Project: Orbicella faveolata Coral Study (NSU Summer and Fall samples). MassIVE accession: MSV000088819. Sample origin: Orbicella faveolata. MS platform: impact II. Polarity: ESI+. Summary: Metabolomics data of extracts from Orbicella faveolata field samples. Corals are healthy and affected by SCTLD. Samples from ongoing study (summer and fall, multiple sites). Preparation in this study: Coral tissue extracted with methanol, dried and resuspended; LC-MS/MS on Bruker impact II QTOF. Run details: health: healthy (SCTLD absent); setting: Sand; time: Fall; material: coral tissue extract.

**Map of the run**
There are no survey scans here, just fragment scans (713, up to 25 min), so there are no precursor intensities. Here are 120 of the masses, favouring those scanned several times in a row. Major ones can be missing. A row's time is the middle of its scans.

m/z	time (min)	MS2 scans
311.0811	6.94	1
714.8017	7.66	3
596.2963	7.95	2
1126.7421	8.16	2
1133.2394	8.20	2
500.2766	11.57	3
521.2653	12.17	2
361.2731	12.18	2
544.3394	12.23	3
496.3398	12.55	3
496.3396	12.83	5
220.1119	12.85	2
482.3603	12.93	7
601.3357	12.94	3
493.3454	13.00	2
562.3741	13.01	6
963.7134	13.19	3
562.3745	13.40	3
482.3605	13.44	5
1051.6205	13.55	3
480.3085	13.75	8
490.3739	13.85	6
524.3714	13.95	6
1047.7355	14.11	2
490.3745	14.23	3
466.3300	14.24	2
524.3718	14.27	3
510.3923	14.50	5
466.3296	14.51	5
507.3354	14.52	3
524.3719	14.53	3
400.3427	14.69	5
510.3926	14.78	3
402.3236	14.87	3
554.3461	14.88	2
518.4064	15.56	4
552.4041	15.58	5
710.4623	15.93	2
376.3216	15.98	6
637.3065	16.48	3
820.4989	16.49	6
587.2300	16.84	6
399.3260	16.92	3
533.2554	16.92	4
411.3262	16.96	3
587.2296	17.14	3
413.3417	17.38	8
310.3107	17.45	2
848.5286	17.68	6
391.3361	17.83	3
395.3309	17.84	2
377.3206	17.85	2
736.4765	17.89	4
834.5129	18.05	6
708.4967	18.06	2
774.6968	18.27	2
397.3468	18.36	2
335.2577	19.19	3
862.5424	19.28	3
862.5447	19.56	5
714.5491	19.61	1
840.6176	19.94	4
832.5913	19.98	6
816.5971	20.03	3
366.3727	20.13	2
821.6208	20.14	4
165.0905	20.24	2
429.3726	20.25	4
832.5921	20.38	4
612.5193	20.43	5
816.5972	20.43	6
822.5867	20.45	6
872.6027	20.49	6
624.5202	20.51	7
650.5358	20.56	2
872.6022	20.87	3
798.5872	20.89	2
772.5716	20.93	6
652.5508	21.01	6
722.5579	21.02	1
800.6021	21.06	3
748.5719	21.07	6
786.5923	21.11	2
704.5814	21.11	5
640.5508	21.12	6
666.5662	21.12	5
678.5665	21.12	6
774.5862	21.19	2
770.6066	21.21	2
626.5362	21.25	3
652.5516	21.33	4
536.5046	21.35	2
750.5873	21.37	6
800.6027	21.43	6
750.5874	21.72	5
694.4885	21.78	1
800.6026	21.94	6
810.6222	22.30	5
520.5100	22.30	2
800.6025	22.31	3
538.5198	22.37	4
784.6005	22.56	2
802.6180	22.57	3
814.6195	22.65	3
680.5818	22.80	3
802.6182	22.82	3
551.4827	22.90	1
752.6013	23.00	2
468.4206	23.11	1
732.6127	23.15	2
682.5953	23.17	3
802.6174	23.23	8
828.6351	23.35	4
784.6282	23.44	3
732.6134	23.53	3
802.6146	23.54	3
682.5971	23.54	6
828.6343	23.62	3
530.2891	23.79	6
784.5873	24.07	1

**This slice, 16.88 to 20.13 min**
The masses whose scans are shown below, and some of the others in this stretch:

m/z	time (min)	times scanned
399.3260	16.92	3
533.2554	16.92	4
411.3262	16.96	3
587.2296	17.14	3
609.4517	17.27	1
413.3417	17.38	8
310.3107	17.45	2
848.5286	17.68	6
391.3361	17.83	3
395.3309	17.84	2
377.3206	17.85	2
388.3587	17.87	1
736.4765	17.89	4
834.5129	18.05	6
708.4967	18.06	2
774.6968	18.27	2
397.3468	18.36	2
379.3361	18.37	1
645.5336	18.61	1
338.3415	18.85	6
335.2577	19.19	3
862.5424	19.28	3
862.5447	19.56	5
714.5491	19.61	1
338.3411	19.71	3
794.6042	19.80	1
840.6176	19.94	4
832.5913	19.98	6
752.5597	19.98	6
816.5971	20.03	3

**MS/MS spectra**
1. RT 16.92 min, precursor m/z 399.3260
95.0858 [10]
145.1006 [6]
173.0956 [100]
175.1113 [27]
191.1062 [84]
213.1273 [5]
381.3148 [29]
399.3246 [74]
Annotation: Likely formula C27H42O2 ([M+H]+, ion C27H43O2+). (p = 0.91). Class: Steroids and steroid derivatives.
Peak formulas, by exact mass:
- 399.3246: C27H43O2+ (precursor)
- 381.3148: C27H41O+ (loss of H2O)
- 213.1273: C15H17O+
- 191.1062: C12H15O2+
- 175.1113: C12H15O+
- 173.0956: C12H13O+
- 145.1006: C11H13+
- 95.0858: C7H11+
Candidates for C27H42O2 [M+H]+, with the chance of each:
- CC(C)CCCC(C)C1CCC2C3=C(CCC21C)C1(C)CCC(O)CC1=CC3=O (0.44)
- CC1=C(C=CC2=CCCC3(C)C2CCC3C(C)CCCC(C)C)CC(O)CC1=O (0.06)
- not listed (0.50)

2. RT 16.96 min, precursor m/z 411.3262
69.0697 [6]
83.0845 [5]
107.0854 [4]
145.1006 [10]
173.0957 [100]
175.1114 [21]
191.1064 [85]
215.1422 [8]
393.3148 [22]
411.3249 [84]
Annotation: Ion formula C28H43O2+; adduct and structure open. (p = 1.00). Class: Steroids and steroid derivatives.
Peak formulas, by exact mass:
- 411.3249: C28H43O2+ (precursor)
- 393.3148: C28H41O+ (loss of H2O)
- 215.1422: C15H19O+
- 191.1064: C12H15O2+
- 175.1114: C12H15O+
- 173.0957: C12H13O+
- 145.1006: C11H13+
- 107.0854: C8H11+
- 83.0845: C6H11+
- 69.0697: C5H9+

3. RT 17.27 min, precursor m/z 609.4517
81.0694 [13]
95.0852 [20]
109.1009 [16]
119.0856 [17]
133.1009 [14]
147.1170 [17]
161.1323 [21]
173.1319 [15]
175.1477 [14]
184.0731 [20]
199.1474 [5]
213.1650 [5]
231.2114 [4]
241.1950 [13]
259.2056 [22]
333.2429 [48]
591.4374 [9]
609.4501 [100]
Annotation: Formula only (level 4): C39H60O5, [M+H]+.
Peak formulas, by exact mass:
- 609.4501: C39H61O5+ (precursor)
- 591.4374: C39H59O4+ (loss of H2O)
- 333.2429: C21H33O3+
- 259.2056: C18H27O+
- 241.1950: C18H25+
- 231.2114: C17H27+
- 199.1474: C15H19+
- 175.1477: C13H19+
- 173.1319: C13H17+
- 161.1323: C12H17+
- 147.1170: C11H15+
- 133.1009: C10H13+
- 119.0856: C9H11+
- 109.1009: C8H13+
- 95.0852: C7H11+
- 81.0694: C6H9+

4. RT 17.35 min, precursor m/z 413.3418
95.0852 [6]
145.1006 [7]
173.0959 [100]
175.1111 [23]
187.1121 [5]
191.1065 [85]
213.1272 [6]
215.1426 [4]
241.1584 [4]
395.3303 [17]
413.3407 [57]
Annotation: Likely formula C28H44O2 ([M+H]+, ion C28H45O2+). (p = 0.98). Class: Steroids and steroid derivatives.
Peak formulas, by exact mass:
- 413.3407: C28H45O2+ (precursor)
- 395.3303: C28H43O+ (loss of H2O)
- 241.1584: C17H21O+
- 215.1426: C15H19O+
- 213.1272: C15H17O+
- 191.1065: C12H15O2+
- 187.1121: C13H15O+
- 175.1111: C12H15O+
- 173.0959: C12H13O+
- 145.1006: C11H13+
- 95.0852: C7H11+
Candidates for C28H44O2 [M+H]+, with the chance of each:
- CC(C)C(C)CCC(C)C1CCC2C3=C(CCC21C)C1(C)CCC(O)CC1=CC3=O (in silico) (0.20)
- not listed (0.80)

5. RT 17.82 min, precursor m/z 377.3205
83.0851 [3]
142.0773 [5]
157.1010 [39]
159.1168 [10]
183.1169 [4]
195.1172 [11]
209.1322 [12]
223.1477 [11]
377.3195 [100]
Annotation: Ion formula C28H41+; adduct and structure open. (p = 0.91).
Peak formulas, by exact mass:
- 377.3195: C28H41+ (precursor)
- 223.1477: C17H19+
- 209.1322: C16H17+
- 195.1172: C15H15+
- 183.1169: C14H15+
- 159.1168: C12H15+
- 157.1010: C12H13+
- 142.0773: C11H10+•
- 83.0851: C6H11+

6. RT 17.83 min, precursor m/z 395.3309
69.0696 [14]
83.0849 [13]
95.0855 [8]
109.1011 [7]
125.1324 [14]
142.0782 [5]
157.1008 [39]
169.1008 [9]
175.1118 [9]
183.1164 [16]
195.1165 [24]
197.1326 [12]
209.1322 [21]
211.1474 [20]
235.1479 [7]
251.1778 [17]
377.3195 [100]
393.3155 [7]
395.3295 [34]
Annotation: Ion formula C28H43O+; adduct and structure open. (p = 1.00).
Peak formulas, by exact mass:
- 395.3295: C28H43O+ (precursor)
- 377.3195: C28H41+ (loss of H2O)
- 251.1778: C19H23+
- 211.1474: C16H19+
- 209.1322: C16H17+
- 197.1326: C15H17+
- 195.1165: C15H15+
- 183.1164: C14H15+
- 175.1118: C12H15O+
- 169.1008: C13H13+
- 157.1008: C12H13+
- 125.1324: C9H17+
- 109.1011: C8H13+
- 95.0855: C7H11+
- 83.0849: C6H11+
- 69.0696: C5H9+

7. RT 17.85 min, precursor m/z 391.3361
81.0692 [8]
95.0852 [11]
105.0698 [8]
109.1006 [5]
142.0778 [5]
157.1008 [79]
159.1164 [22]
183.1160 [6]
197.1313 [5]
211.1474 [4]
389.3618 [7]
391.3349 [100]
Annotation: Tentative composition C29H43+. Another ion of the same compound would help confirm this. (p = 0.59).
Peak formulas, by exact mass:
- 391.3349: C29H43+ (precursor)
- 211.1474: C16H19+
- 197.1313: C15H17+
- 183.1160: C14H15+
- 159.1164: C12H15+
- 157.1008: C12H13+
- 109.1006: C8H13+
- 105.0698: C8H9+
- 95.0852: C7H11+
- 81.0692: C6H9+

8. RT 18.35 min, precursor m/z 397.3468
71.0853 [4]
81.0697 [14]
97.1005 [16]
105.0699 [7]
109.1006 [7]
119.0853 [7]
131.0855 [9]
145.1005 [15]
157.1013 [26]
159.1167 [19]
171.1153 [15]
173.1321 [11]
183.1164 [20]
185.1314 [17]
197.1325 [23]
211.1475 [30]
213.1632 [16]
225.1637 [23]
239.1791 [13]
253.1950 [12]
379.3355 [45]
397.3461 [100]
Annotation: Ion formula C28H45O+; adduct and structure open. (p = 0.99). Class: Steroids and steroid derivatives.
Peak formulas, by exact mass:
- 397.3461: C28H45O+ (precursor)
- 379.3355: C28H43+ (loss of H2O)
- 253.1950: C19H25+
- 239.1791: C18H23+
- 225.1637: C17H21+
- 213.1632: C16H21+
- 211.1475: C16H19+
- 197.1325: C15H17+
- 185.1314: C14H17+
- 183.1164: C14H15+
- 173.1321: C13H17+
- 159.1167: C12H15+
- 157.1013: C12H13+
- 145.1005: C11H13+
- 131.0855: C10H11+
- 119.0853: C9H11+
- 109.1006: C8H13+
- 105.0699: C8H9+
- 97.1005: C7H13+
- 81.0697: C6H9+
- 71.0853: C5H11+
Candidates for C28H44O [M+H]+, with the chance of each:
- Cc1c2c(cc3c1CCC1(C)C3CCC1C(C)CCC(C)C(C)C)CC(O)CC2 (0.11)
- not listed (0.89)

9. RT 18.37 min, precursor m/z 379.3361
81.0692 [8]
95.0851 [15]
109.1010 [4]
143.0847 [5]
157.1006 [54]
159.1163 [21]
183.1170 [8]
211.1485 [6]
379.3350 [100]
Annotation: Tentative composition C28H43+. (p = 0.77).
Peak formulas, by exact mass:
- 379.3350: C28H43+ (precursor)
- 211.1485: C16H19+
- 183.1170: C14H15+
- 159.1163: C12H15+
- 157.1006: C12H13+
- 143.0847: C11H11+
- 109.1010: C8H13+
- 95.0851: C7H11+
- 81.0692: C6H9+

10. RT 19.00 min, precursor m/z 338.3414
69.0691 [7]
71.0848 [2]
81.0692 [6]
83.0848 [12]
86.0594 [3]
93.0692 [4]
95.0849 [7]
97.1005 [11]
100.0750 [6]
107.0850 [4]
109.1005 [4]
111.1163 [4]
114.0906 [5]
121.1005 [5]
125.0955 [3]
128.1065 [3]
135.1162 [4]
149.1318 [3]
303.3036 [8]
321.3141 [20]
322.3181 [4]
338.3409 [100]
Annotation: C22H43NO, seen as [M+H]+: FA 22:1 amide.
Peak formulas, by exact mass:
- 338.3409: C22H44NO+ (precursor)
- 321.3141: C22H41O+ (loss of NH3)
- 303.3036: C22H39+ (loss of H2O + NH3)
- 149.1318: C11H17+
- 135.1162: C10H15+
- 128.1065: C7H14NO+
- 125.0955: C8H13O+
- 121.1005: C9H13+
- 114.0906: C6H12NO+
- 111.1163: C8H15+
- 109.1005: C8H13+
- 107.0850: C8H11+
- 100.0750: C5H10NO+
- 97.1005: C7H13+
- 95.0849: C7H11+
- 93.0692: C7H9+
- 86.0594: C4H8NO+
- 83.0848: C6H11+
- 81.0692: C6H9+

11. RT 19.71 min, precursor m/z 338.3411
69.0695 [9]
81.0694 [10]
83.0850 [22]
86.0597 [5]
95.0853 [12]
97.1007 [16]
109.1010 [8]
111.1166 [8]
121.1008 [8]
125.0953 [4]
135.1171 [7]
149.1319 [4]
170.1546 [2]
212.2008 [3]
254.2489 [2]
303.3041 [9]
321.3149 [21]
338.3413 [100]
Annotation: Level 3: C22H43NO | [M+H]+ | FA 22:1 amide or isomer. The chain is known only by its carbons and double bonds. Belongs to fatty acid amide.
Peak formulas, by exact mass:
- 338.3413: C22H44NO+ (precursor)
- 321.3149: C22H41O+ (loss of NH3)
- 303.3041: C22H39+ (loss of H2O + NH3)
- 149.1319: C11H17+
- 135.1171: C10H15+
- 121.1008: C9H13+
- 111.1166: C8H15+
- 109.1010: C8H13+
- 97.1007: C7H13+
- 95.0853: C7H11+
- 83.0850: C6H11+
- 81.0694: C6H9+
- 69.0695: C5H9+

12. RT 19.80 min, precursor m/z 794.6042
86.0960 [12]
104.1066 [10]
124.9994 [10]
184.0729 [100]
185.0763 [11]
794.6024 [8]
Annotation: [M+H]+ of PC O-38:5, C46H84NO7P (rule-based lipid annotation). Sum composition; the individual chains are not resolved.
Peak formulas, by exact mass:
- 794.6024: C46H85NO7P+ (precursor)
- 124.9994: C2H6O4P+
- 104.1066: C5H14NO+
- 86.0960: C5H12N+

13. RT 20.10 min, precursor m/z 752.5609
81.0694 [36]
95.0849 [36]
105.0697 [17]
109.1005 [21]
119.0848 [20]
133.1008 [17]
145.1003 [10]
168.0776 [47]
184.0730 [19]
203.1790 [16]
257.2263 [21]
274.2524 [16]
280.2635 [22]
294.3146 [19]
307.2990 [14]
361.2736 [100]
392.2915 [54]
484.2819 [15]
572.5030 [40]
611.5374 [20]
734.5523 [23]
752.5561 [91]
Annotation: Ion formula C43H79NO7P+; adduct and structure open. (p = 1.00). Class: Glycerophospholipids.
Peak formulas, by exact mass:
- 752.5561: C43H79NO7P+ (precursor)
- 611.5374: C41H71O3+
- 572.5030: C37H66NO3+
- 484.2819: C25H43NO6P+
- 361.2736: C23H37O3+
- 307.2990: C21H39O+
- 294.3146: C20H40N+
- 280.2635: C18H34NO+
- 274.2524: C19H32N+
- 257.2263: C19H29+
- 203.1790: C15H23+
- 168.0776: C5H15NO3P+
- 145.1003: C11H13+
- 133.1008: C10H13+
- 119.0848: C9H11+
- 109.1005: C8H13+
- 105.0697: C8H9+
- 95.0849: C7H11+
- 81.0694: C6H9+

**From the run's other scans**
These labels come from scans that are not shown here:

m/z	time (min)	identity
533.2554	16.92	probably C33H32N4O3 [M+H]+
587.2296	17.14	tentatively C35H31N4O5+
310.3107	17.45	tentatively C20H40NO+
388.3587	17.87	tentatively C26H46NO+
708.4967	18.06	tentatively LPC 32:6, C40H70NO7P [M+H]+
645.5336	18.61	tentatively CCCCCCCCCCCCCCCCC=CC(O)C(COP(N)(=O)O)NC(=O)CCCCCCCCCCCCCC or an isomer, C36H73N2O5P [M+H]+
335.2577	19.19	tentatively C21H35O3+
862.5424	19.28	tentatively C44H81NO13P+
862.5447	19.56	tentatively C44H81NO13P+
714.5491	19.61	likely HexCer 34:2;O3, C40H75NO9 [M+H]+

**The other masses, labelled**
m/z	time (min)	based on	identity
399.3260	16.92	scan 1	probably C27H42O2 [M+H]+
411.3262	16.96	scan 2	C28H43O2+
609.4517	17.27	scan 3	probably C39H60O5 [M+H]+
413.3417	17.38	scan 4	probably C28H44O2 [M+H]+
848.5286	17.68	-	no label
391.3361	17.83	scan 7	tentatively C29H43+
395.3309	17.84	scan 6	C28H43O+
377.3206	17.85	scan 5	C28H41+
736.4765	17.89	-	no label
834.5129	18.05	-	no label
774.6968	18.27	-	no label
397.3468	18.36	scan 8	C28H45O+
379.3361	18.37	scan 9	tentatively C28H43+
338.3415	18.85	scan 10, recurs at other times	putatively FA 22:1 amide, C22H43NO [M+H]+, usually a lab contaminant (perhaps background, or a peak's tail)
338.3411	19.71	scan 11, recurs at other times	tentatively FA 22:1 amide or an isomer, C22H43NO [M+H]+, usually a lab contaminant (perhaps background, or a peak's tail)
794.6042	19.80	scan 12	PC O-38:5, C46H84NO7P [M+H]+
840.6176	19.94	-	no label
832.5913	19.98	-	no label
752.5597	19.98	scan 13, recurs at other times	C43H79NO7P+ (perhaps background, or a peak's tail)
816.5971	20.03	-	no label